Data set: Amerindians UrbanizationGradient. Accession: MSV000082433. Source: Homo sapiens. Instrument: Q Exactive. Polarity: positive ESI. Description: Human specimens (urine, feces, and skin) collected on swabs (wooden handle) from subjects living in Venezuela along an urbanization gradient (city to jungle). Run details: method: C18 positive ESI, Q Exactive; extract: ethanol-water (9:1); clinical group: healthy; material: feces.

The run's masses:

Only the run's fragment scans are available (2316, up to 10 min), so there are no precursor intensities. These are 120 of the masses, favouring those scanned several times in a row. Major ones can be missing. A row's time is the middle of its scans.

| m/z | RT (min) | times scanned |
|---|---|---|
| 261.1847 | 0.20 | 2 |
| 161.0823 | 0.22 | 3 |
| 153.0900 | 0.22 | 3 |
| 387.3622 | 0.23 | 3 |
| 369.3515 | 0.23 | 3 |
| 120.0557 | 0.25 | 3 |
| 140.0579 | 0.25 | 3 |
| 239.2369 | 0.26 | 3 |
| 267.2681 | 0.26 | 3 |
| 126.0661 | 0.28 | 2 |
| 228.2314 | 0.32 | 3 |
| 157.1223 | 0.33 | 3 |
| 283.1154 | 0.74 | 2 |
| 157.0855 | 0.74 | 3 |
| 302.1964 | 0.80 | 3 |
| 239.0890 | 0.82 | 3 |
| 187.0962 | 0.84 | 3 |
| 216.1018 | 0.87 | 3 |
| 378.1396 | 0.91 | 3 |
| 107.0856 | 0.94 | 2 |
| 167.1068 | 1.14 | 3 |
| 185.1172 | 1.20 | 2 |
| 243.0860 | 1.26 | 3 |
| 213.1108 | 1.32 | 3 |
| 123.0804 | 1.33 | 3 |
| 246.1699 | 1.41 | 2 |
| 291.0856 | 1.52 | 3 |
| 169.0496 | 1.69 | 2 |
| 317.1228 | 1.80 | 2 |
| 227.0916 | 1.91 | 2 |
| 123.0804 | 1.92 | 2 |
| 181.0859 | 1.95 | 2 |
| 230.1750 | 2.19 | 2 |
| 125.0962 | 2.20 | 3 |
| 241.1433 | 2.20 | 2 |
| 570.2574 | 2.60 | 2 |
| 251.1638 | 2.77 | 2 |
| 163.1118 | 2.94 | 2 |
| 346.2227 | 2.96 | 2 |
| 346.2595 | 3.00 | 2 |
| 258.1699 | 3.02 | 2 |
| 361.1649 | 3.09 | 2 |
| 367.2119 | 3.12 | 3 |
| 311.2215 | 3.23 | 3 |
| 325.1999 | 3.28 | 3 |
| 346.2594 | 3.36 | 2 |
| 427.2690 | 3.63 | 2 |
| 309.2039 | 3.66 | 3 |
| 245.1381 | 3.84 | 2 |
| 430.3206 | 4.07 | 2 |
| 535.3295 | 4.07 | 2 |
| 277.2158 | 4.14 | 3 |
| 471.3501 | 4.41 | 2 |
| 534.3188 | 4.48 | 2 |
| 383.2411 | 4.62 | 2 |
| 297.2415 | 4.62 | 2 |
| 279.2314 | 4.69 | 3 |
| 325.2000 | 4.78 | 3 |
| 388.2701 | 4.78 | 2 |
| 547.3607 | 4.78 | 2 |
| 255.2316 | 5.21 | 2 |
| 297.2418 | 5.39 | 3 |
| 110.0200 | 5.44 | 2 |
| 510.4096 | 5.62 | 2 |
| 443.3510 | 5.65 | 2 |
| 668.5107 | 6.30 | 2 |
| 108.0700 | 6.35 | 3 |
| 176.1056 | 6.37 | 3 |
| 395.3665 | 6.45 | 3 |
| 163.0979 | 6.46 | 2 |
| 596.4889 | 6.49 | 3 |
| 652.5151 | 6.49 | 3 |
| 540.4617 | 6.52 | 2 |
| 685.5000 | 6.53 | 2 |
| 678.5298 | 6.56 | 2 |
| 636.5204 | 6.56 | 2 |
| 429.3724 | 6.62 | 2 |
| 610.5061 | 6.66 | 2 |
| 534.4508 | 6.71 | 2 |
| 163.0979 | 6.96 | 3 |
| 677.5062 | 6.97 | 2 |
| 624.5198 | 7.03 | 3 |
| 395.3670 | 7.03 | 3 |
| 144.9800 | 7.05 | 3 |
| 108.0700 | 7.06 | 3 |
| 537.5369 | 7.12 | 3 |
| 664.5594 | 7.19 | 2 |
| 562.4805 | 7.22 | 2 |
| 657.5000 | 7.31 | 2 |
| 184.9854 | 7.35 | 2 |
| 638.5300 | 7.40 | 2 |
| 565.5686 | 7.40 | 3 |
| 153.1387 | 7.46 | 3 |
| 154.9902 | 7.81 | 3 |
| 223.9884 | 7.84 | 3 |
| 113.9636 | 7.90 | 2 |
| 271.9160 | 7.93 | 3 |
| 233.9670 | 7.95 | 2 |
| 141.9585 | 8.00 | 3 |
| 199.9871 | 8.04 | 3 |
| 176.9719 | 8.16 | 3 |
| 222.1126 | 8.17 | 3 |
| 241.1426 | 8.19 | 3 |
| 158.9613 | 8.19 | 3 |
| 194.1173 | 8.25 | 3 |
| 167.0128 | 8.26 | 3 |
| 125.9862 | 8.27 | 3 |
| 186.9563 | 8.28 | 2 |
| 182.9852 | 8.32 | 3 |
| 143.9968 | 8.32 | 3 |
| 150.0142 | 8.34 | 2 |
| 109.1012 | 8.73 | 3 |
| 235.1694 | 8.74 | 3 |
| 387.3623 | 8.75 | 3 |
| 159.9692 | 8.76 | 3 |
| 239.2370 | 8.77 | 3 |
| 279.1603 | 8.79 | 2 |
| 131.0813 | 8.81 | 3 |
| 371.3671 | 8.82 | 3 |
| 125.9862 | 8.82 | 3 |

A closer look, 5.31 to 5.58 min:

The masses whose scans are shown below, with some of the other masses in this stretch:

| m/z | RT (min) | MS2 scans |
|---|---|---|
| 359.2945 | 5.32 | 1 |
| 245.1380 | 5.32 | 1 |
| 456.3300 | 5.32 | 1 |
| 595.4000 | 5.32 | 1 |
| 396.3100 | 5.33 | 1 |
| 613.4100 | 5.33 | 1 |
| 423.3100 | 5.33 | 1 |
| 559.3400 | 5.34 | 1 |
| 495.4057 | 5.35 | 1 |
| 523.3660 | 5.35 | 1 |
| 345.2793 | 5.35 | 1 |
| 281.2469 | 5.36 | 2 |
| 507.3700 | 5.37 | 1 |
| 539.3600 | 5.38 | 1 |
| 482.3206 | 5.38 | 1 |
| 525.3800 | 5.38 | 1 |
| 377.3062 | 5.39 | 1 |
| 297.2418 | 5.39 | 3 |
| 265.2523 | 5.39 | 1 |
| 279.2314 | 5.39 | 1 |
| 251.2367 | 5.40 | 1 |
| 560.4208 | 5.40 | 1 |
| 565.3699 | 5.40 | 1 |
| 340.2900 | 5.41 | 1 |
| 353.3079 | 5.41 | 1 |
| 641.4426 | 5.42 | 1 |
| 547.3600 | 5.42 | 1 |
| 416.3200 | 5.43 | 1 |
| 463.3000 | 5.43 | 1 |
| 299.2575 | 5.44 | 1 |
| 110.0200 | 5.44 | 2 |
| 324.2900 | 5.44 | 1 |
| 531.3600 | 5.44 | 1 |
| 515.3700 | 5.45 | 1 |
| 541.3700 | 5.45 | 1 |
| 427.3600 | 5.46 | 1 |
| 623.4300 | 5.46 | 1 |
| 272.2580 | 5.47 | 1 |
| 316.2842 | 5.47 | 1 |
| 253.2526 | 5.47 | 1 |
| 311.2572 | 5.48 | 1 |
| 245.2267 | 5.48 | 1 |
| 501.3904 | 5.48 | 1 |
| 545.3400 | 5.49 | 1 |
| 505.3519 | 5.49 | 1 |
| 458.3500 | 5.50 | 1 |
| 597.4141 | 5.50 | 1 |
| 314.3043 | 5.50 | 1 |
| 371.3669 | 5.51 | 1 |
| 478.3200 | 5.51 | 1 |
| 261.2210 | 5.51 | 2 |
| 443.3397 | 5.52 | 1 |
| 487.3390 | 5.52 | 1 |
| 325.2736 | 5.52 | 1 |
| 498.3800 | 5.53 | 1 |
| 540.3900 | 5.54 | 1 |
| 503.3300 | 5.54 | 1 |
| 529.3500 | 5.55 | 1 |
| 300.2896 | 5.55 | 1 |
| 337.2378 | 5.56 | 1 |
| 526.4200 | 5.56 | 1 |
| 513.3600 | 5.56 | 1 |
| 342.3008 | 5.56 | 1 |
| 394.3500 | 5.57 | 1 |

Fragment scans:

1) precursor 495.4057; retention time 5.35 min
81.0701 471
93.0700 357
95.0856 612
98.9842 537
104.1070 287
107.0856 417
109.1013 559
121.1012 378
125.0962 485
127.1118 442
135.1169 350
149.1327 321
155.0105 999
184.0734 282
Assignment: Tentative composition C30H55O5+. Estimated probability 0.77.
Assigned peaks:
- 81.0701 = C6H9+
- 93.0700 = C7H9+
- 95.0856 = C7H11+
- 107.0856 = C8H11+
- 109.1013 = C8H13+
- 127.1118 = C8H15O+
- 149.1327 = C11H17+

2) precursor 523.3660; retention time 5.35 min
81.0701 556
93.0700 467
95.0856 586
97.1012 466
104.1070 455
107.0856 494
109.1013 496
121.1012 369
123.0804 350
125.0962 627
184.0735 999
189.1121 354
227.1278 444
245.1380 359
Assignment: By mass alone: 109.1013 C8H13+, 107.0856 C8H11+, 104.1070 C5H14NO+, 97.1012 C7H13+, 95.0856 C7H11+, 93.0700 C7H9+, 81.0701 C6H9+. Commonly read as 104.1070 (choline), though other structures fit. Formula candidates: C29H52N2O4P+ 0.43.

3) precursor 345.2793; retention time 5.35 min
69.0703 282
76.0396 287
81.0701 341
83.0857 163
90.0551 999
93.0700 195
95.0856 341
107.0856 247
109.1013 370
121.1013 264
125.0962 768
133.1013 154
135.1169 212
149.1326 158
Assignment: Tentative composition C23H37O2+. Another ion of the same compound would help confirm this. Estimated probability 0.77.
Assigned peaks:
- 69.0703 = C5H9+
- 81.0701 = C6H9+
- 83.0857 = C6H11+
- 93.0700 = C7H9+
- 95.0856 = C7H11+
- 107.0856 = C8H11+
- 109.1013 = C8H13+
- 149.1326 = C11H17+ loss of C12H20O2

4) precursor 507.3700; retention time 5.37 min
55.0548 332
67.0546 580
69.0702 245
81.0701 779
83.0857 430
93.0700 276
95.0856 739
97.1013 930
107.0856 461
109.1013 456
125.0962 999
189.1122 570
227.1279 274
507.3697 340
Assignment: Tentative composition C30H51O6+.
Assigned peaks:
- 55.0548 = C4H7+
- 67.0546 = C5H7+
- 69.0702 = C5H9+
- 81.0701 = C6H9+
- 83.0857 = C6H11+
- 93.0700 = C7H9+
- 95.0856 = C7H11+
- 97.1013 = C7H13+
- 107.0856 = C8H11+
- 109.1013 = C8H13+
- 189.1122 = C9H17O4+
- 227.1279 = C12H19O4+
- 507.3697 = C30H51O6+ precursor

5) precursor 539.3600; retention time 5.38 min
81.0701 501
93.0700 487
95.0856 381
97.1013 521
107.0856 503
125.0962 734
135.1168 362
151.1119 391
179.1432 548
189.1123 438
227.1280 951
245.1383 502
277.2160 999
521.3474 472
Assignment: Ion formula C30H51O8+; adduct and structure open. Estimated probability 0.95.
Assigned peaks:
- 81.0701 = C6H9+
- 93.0700 = C7H9+
- 95.0856 = C7H11+
- 97.1013 = C7H13+
- 107.0856 = C8H11+
- 151.1119 = C10H15O+
- 179.1432 = C12H19O+
- 189.1123 = C9H17O4+
- 227.1280 = C12H19O4+
- 245.1383 = C12H21O5+
- 277.2160 = C18H29O2+
- 521.3474 = C30H49O7+ loss of H2O

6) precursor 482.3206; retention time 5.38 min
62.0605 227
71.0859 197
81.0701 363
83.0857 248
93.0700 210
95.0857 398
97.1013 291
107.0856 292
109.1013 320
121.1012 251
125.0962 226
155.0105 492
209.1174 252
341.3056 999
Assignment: By mass alone: 109.1013 C8H13+, 107.0856 C8H11+, 97.1013 C7H13+, 95.0857 C7H11+, 93.0700 C7H9+, 83.0857 C6H11+, 81.0701 C6H9+, 71.0859 C5H11+, 62.0605 C2H8NO+.

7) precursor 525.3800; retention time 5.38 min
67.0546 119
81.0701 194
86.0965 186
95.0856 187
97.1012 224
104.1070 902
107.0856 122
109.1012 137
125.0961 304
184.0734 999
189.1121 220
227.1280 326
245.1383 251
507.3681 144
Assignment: Precursor loses H2O to 507.3681. By mass alone: 109.1012 C8H13+, 107.0856 C8H11+, 104.1070 C5H14NO+, 97.1012 C7H13+, 95.0856 C7H11+, 86.0965 C5H12N+, 81.0701 C6H9+, 67.0546 C5H7+. Commonly read as 104.1070 (choline), though other structures fit.

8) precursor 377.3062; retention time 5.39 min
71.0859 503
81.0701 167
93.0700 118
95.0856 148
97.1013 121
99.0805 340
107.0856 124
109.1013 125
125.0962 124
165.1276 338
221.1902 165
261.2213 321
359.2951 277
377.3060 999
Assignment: Ion formula C24H41O3+; adduct and structure open. Estimated probability 0.96.
Assigned peaks:
- 71.0859 = C5H11+
- 81.0701 = C6H9+
- 93.0700 = C7H9+
- 95.0856 = C7H11+
- 97.1013 = C7H13+
- 99.0805 = C6H11O+
- 107.0856 = C8H11+
- 109.1013 = C8H13+
- 165.1276 = C11H17O+
- 221.1902 = C15H25O+ loss of C9H16O2
- 261.2213 = C18H29O+ loss of C6H12O2
- 359.2951 = C24H39O2+ loss of H2O
- 377.3060 = C24H41O3+ precursor

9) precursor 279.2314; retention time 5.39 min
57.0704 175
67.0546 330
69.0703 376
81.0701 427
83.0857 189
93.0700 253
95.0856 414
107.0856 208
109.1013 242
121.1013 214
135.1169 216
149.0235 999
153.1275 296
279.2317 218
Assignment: Ion formula C18H31O2+; adduct and structure open. Estimated probability 1.00. Likely class: Fatty Acyls.
Assigned peaks:
- 57.0704 = C4H9+
- 67.0546 = C5H7+
- 69.0703 = C5H9+
- 81.0701 = C6H9+ loss of C12H22O2
- 83.0857 = C6H11+ loss of C12H20O2
- 93.0700 = C7H9+ loss of C11H22O2
- 95.0856 = C7H11+ loss of C11H20O2
- 107.0856 = C8H11+ loss of C10H20O2
- 109.1013 = C8H13+ loss of C10H18O2
- 153.1275 = C10H17O+ loss of C8H14O
- 279.2317 = C18H31O2+ precursor

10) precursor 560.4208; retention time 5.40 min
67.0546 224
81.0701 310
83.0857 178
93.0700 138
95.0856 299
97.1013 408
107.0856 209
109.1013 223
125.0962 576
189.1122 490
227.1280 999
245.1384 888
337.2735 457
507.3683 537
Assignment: By mass alone: 109.1013 C8H13+, 107.0856 C8H11+, 97.1013 C7H13+, 95.0856 C7H11+, 93.0700 C7H9+, 83.0857 C6H11+, 81.0701 C6H9+, 67.0546 C5H7+.

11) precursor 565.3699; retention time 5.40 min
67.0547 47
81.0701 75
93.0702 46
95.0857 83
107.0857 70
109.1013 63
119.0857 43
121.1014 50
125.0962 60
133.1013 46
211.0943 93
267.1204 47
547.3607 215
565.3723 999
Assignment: Tentative composition C30H54NaO8+. Estimated probability 0.52.
Assigned peaks:
- 67.0547 = C5H7+
- 81.0701 = C6H9+
- 93.0702 = C7H9+
- 95.0857 = C7H11+
- 107.0857 = C8H11+
- 109.1013 = C8H13+
- 119.0857 = C9H11+
- 211.0943 = C9H16NaO4+
- 267.1204 = C12H20NaO5+
- 547.3607 = C30H52NaO7+ loss of H2O
- 565.3723 = C30H54NaO8+ precursor

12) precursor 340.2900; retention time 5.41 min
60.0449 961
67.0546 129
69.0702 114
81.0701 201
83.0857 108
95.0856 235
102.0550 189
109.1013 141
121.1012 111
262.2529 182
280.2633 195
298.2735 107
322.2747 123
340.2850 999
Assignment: By mass alone: 109.1013 C8H13+, 102.0550 C4H8NO2+, 95.0856 C7H11+, 83.0857 C6H11+, 81.0701 C6H9+, 69.0702 C5H9+, 67.0546 C5H7+, 60.0449 C2H6NO+.

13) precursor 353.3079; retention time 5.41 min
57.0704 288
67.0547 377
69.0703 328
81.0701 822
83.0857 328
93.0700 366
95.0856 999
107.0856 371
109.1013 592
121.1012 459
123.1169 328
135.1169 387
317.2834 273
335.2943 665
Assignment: Tentative composition C22H41O3+. Estimated probability 0.79.
Assigned peaks:
- 57.0704 = C4H9+
- 67.0547 = C5H7+
- 69.0703 = C5H9+
- 81.0701 = C6H9+
- 83.0857 = C6H11+
- 93.0700 = C7H9+
- 95.0856 = C7H11+
- 107.0856 = C8H11+
- 109.1013 = C8H13+
- 123.1169 = C9H15+
- 317.2834 = C22H37O+ loss of 2 H2O
- 335.2943 = C22H39O2+ loss of H2O

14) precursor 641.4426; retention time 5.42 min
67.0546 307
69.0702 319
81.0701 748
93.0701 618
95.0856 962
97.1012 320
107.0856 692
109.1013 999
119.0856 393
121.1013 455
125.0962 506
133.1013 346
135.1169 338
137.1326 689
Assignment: Tentative composition C39H61O7+. Another ion of the same compound would help confirm this. Estimated probability 0.88.
Assigned peaks:
- 67.0546 = C5H7+
- 69.0702 = C5H9+
- 81.0701 = C6H9+
- 93.0701 = C7H9+
- 95.0856 = C7H11+
- 97.1012 = C7H13+
- 107.0856 = C8H11+
- 109.1013 = C8H13+
- 119.0856 = C9H11+
- 137.1326 = C10H17+

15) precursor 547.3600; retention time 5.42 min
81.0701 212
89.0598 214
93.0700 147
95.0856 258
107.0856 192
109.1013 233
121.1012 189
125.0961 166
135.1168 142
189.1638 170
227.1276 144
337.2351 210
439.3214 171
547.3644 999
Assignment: Tentative composition C30H52NaO7+.
Assigned peaks:
- 81.0701 = C6H9+
- 93.0700 = C7H9+
- 95.0856 = C7H11+
- 107.0856 = C8H11+
- 109.1013 = C8H13+
- 189.1638 = C14H21+
- 227.1276 = C12H19O4+
- 337.2351 = C18H34NaO4+
- 439.3214 = C29H43O3+
- 547.3644 = C30H52NaO7+ precursor

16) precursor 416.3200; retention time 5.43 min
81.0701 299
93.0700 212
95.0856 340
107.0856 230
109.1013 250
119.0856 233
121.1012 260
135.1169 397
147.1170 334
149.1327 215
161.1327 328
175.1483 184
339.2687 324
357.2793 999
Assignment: By mass alone: 161.1327 C12H17+, 149.1327 C11H17+, 119.0856 C9H11+, 109.1013 C8H13+, 107.0856 C8H11+, 95.0856 C7H11+, 93.0700 C7H9+, 81.0701 C6H9+.

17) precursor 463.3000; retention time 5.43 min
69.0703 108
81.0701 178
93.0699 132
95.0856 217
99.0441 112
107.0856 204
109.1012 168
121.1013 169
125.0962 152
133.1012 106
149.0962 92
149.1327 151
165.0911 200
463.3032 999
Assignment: C25H44NaO6+; most likely C25H44O6 as [M+Na]+. No structure assigned. Another ion of the same compound would help confirm this. Estimated probability 0.87.
Assigned peaks:
- 69.0703 = C5H9+
- 81.0701 = C6H9+
- 93.0699 = C7H9+
- 95.0856 = C7H11+
- 99.0441 = C5H7O2+
- 107.0856 = C8H11+
- 109.1012 = C8H13+
- 149.0962 = C10H13O+
- 149.1327 = C11H17+
- 165.0911 = C10H13O2+
- 463.3032 = C25H44NaO6+ precursor

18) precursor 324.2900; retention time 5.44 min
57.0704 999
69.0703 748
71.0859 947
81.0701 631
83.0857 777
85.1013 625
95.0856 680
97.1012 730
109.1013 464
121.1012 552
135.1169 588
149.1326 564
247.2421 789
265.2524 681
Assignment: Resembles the [M+H]+ spectrum of FA 18:1 amide (m/z 282.2791); the precursor differs by +C2H2O. So [M+H]+ of C20H37NO2. Probably an acetyl group added; the site is not known. The link is tentative.
Assigned peaks:
- 57.0704 = C4H9+
- 69.0703 = C5H9+
- 71.0859 = C5H11+
- 81.0701 = C6H9+
- 83.0857 = C6H11+
- 85.1013 = C6H13+
- 95.0856 = C7H11+
- 97.1012 = C7H13+
- 109.1013 = C8H13+
- 149.1326 = C11H17+ loss of C9H21NO2
- 247.2421 = C18H31+ loss of C2H7NO2
- 265.2524 = C18H33O+ loss of C2H5NO

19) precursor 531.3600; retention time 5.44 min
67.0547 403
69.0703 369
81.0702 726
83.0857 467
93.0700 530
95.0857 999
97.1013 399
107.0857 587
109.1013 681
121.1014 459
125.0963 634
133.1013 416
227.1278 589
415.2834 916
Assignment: By mass alone: 109.1013 C8H13+, 107.0857 C8H11+, 97.1013 C7H13+, 95.0857 C7H11+, 93.0700 C7H9+, 83.0857 C6H11+, 81.0702 C6H9+, 69.0703 C5H9+, 67.0547 C5H7+.

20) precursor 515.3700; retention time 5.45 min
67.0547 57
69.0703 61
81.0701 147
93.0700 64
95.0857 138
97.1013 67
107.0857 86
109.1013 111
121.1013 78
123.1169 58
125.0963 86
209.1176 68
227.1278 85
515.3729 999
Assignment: Tentative composition C32H51O5+. This scan alone may not settle the call. Estimated probability 0.55.
Assigned peaks:
- 67.0547 = C5H7+
- 69.0703 = C5H9+
- 81.0701 = C6H9+
- 93.0700 = C7H9+
- 95.0857 = C7H11+
- 97.1013 = C7H13+
- 107.0857 = C8H11+
- 109.1013 = C8H13+
- 123.1169 = C9H15+
- 209.1176 = C12H17O3+
- 227.1278 = C12H19O4+
- 515.3729 = C32H51O5+ precursor

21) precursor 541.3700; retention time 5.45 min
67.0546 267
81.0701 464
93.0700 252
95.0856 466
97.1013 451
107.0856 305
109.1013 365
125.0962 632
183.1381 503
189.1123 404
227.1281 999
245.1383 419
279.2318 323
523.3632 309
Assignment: Tentative composition C30H53O8+. Estimated probability 0.56.
Assigned peaks:
- 67.0546 = C5H7+
- 81.0701 = C6H9+
- 93.0700 = C7H9+
- 95.0856 = C7H11+
- 97.1013 = C7H13+
- 107.0856 = C8H11+
- 109.1013 = C8H13+
- 183.1381 = C11H19O2+
- 189.1123 = C9H17O4+
- 227.1281 = C12H19O4+
- 245.1383 = C12H21O5+
- 279.2318 = C18H31O2+
- 523.3632 = C30H51O7+ loss of H2O

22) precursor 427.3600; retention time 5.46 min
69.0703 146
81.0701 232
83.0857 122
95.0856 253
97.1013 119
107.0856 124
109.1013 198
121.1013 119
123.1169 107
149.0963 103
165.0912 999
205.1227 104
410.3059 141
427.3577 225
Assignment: C29H47O2+; most likely C29H46O2 as [M+H]+. No structure assigned. Estimated probability 0.70.
Chance of each structure for C29H46O2 [M+H]+:
- CC(C)=CCCC(C)=CCCC(C)CCCC1(C)CCc2c(C)c(O)c(C)c(C)c2O1, p=44%
- none of these, p=56%
Assigned peaks:
- 69.0703 = C5H9+
- 81.0701 = C6H9+
- 83.0857 = C6H11+
- 95.0856 = C7H11+
- 97.1013 = C7H13+
- 107.0856 = C8H11+
- 109.1013 = C8H13+
- 123.1169 = C9H15+
- 149.0963 = C10H13O+
- 165.0912 = C10H13O2+
- 205.1227 = C13H17O2+
- 427.3577 = C29H47O2+ precursor

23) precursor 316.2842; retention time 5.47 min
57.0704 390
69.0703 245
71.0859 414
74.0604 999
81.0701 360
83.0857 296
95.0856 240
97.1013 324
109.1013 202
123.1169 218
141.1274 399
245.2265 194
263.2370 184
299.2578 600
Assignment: Ion formula C18H38NO3+; adduct and structure open. Estimated probability 1.00. Likely class: Fatty Acyls.
Assigned peaks:
- 57.0704 = C4H9+
- 69.0703 = C5H9+
- 71.0859 = C5H11+
- 81.0701 = C6H9+
- 83.0857 = C6H11+
- 95.0856 = C7H11+
- 97.1013 = C7H13+
- 109.1013 = C8H13+
- 123.1169 = C9H15+
- 141.1274 = C9H17O+ loss of C9H21NO2
- 245.2265 = C18H29+
- 263.2370 = C18H31O+ loss of 2 H2O + NH3
- 299.2578 = C18H35O3+ loss of NH3

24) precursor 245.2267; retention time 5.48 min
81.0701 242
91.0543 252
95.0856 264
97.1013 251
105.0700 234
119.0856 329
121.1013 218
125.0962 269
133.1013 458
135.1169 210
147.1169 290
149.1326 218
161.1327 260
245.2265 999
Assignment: Ion formula C18H29+; adduct and structure open. Estimated probability 1.00.
Assigned peaks:
- 81.0701 = C6H9+ loss of C12H20
- 91.0543 = C7H7+ loss of C11H22
- 95.0856 = C7H11+ loss of C11H18
- 97.1013 = C7H13+ loss of C11H16
- 105.0700 = C8H9+ loss of C10H20
- 119.0856 = C9H11+ loss of C9H18
- 149.1326 = C11H17+ loss of C7H12
- 161.1327 = C12H17+ loss of C6H12
- 245.2265 = C18H29+ precursor

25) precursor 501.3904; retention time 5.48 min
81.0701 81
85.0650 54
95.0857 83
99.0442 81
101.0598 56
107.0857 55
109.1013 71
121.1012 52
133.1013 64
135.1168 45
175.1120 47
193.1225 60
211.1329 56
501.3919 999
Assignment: By mass alone: 109.1013 C8H13+, 107.0857 C8H11+, 101.0598 C5H9O2+, 99.0442 C5H7O2+, 95.0857 C7H11+, 85.0650 C5H9O+, 81.0701 C6H9+.

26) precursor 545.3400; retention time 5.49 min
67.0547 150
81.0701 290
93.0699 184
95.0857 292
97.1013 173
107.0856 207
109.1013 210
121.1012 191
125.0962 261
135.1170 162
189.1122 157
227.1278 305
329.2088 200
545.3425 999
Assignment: By mass alone: 109.1013 C8H13+, 107.0856 C8H11+, 97.1013 C7H13+, 95.0857 C7H11+, 93.0699 C7H9+, 81.0701 C6H9+, 67.0547 C5H7+.

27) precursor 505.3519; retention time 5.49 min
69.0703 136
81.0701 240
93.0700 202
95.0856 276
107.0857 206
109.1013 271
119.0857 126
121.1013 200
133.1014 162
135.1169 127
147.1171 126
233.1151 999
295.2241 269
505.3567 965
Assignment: By mass alone: 119.0857 C9H11+, 109.1013 C8H13+, 107.0857 C8H11+, 95.0856 C7H11+, 93.0700 C7H9+, 81.0701 C6H9+, 69.0703 C5H9+.

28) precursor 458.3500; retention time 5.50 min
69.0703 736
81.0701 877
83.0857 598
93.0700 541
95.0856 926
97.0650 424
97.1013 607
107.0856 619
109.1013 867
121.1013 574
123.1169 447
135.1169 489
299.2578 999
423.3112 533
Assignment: C25H48NO6+; most likely C25H44O6 as [M+NH4]+. No structure assigned. Estimated probability 0.78.
Assigned peaks:
- 69.0703 = C5H9+
- 81.0701 = C6H9+
- 83.0857 = C6H11+
- 93.0700 = C7H9+
- 95.0856 = C7H11+
- 97.0650 = C6H9O+
- 97.1013 = C7H13+
- 107.0856 = C8H11+
- 109.1013 = C8H13+
- 123.1169 = C9H15+
- 299.2578 = C18H35O3+ loss of C7H13NO3
- 423.3112 = C25H43O5+ loss of H2O + NH3

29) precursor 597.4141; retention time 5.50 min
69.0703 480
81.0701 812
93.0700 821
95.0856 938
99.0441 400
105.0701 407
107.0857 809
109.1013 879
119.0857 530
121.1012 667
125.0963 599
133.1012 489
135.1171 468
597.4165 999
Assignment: Formula only (level 4): C37H56O6, [M+H]+.
Assigned peaks:
- 69.0703 = C5H9+
- 81.0701 = C6H9+
- 93.0700 = C7H9+
- 95.0856 = C7H11+
- 99.0441 = C5H7O2+
- 105.0701 = C8H9+
- 107.0857 = C8H11+
- 109.1013 = C8H13+
- 119.0857 = C9H11+
- 597.4165 = C37H57O6+ precursor

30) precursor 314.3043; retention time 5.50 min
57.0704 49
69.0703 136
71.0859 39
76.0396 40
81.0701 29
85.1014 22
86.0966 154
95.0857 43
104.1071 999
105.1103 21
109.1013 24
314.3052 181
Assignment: C19H40NO2+; most likely C19H39NO2 as [M+H]+. No structure assigned. Estimated probability 0.97.
Chance of each structure for C19H39NO2 [M+H]+:
- N-[(2R)-1-hydroxy-3-methylbutan-2-yl]tetradecanamide, CCCCCCCCCCCCCC(=O)NC(CO)C(C)C, p=16%
- none of these, p=84%
Assigned peaks:
- 57.0704 = C4H9+
- 69.0703 = C5H9+
- 86.0966 = C5H12N+
- 95.0857 = C7H11+
- 104.1071 = C5H14NO+
- 314.3052 = C19H40NO2+ precursor

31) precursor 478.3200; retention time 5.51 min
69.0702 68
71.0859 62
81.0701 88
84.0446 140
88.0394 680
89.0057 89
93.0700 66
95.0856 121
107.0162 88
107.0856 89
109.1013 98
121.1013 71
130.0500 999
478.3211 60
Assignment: Formula candidates: C24H48NO6S+ 0.82. Assuming C24H48NO6S+: assigned product ions: 130.0500 C5H8NO3+, 109.1013 C8H13+, 107.0856 C8H11+, 107.0162 C3H7O2S+, 95.0856 C7H11+, 93.0700 C7H9+, 89.0057 C3H5OS+, 88.0394 C3H6NO2+, 84.0446 C4H6NO+, 81.0701 C6H9+, 71.0859 C5H11+, 69.0702 C5H9+.

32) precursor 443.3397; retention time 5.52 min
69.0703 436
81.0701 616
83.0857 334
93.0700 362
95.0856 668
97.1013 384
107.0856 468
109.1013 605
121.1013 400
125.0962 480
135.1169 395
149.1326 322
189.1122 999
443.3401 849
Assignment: By mass alone: 149.1326 C11H17+, 109.1013 C8H13+, 107.0856 C8H11+, 97.1013 C7H13+, 95.0856 C7H11+, 93.0700 C7H9+, 83.0857 C6H11+, 81.0701 C6H9+, 69.0703 C5H9+.

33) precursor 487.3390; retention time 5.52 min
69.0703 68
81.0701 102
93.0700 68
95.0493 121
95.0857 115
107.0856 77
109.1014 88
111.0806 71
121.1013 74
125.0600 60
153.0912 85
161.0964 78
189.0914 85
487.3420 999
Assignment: Ion formula C30H47O5+; adduct and structure open. Another ion of the same compound would help confirm this. Estimated probability 0.92.
Assigned peaks:
- 69.0703 = C5H9+
- 81.0701 = C6H9+
- 93.0700 = C7H9+
- 95.0493 = C6H7O+
- 95.0857 = C7H11+
- 107.0856 = C8H11+
- 109.1014 = C8H13+
- 111.0806 = C7H11O+
- 125.0600 = C7H9O2+
- 153.0912 = C9H13O2+
- 161.0964 = C11H13O+
- 189.0914 = C12H13O2+
- 487.3420 = C30H47O5+ precursor

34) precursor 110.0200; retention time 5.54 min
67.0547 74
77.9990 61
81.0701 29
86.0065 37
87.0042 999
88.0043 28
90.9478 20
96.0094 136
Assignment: Reads as inorganic or metal-containing ion. This scan alone may not settle the call. Estimated probability 0.90.

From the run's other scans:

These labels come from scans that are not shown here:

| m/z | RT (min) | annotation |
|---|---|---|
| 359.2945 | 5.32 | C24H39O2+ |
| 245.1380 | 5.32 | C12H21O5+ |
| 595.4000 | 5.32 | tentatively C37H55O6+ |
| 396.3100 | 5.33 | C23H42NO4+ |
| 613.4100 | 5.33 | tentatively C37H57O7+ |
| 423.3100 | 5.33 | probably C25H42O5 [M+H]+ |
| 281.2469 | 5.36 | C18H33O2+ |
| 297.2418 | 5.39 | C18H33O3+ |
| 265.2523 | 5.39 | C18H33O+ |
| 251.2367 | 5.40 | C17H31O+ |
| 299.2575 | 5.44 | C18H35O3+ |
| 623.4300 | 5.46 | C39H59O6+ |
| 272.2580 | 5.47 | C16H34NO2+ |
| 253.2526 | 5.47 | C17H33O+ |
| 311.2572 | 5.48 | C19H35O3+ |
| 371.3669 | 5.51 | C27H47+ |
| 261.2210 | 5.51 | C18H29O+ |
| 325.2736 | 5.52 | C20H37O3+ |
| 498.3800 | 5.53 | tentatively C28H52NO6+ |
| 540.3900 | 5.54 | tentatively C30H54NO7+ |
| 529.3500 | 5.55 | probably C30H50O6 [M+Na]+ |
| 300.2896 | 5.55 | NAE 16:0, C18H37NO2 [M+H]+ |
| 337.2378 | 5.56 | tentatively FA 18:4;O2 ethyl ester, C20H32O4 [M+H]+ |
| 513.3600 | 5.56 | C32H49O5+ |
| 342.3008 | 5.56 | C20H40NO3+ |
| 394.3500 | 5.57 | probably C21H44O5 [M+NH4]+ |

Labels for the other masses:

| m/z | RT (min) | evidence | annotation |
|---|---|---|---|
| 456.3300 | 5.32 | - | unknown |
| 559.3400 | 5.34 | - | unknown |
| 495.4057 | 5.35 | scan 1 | tentatively C30H55O5+ |
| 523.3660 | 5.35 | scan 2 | unknown |
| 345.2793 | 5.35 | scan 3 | tentatively C23H37O2+ |
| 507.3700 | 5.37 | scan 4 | tentatively C30H51O6+ |
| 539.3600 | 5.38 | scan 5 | C30H51O8+ |
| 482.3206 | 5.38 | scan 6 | unknown |
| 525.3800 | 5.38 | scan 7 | unknown |
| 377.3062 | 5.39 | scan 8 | C24H41O3+ |
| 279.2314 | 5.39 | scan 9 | C18H31O2+ |
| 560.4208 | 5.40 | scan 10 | unknown |
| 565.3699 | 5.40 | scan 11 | tentatively C30H54NaO8+ |
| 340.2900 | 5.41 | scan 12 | unknown |
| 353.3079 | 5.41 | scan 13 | tentatively C22H41O3+ |
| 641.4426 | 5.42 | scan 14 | tentatively C39H61O7+ |
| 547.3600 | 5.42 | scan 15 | tentatively C30H52NaO7+ |
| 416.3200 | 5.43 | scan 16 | unknown |
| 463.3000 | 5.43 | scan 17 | probably C25H44O6 [M+Na]+ |
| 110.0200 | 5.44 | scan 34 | probably an inorganic or metal-containing ion |
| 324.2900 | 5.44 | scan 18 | probably C20H37NO2 [M+H]+ |
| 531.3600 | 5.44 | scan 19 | unknown |
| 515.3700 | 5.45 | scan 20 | tentatively C32H51O5+ |
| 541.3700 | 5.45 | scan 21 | tentatively C30H53O8+ |
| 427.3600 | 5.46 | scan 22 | probably C29H46O2 [M+H]+ |
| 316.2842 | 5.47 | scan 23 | C18H38NO3+ |
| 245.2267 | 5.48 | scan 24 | C18H29+ |
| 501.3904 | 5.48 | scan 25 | unknown |
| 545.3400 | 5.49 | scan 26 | unknown |
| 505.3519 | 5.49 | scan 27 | unknown |
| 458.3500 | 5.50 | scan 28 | probably C25H44O6 [M+NH4]+ |
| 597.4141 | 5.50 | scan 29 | probably C37H56O6 [M+H]+ |
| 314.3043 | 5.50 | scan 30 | probably C19H39NO2 [M+H]+ |
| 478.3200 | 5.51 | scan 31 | unknown |
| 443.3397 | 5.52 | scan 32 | unknown |
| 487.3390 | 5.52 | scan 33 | probably C30H47O5+ |
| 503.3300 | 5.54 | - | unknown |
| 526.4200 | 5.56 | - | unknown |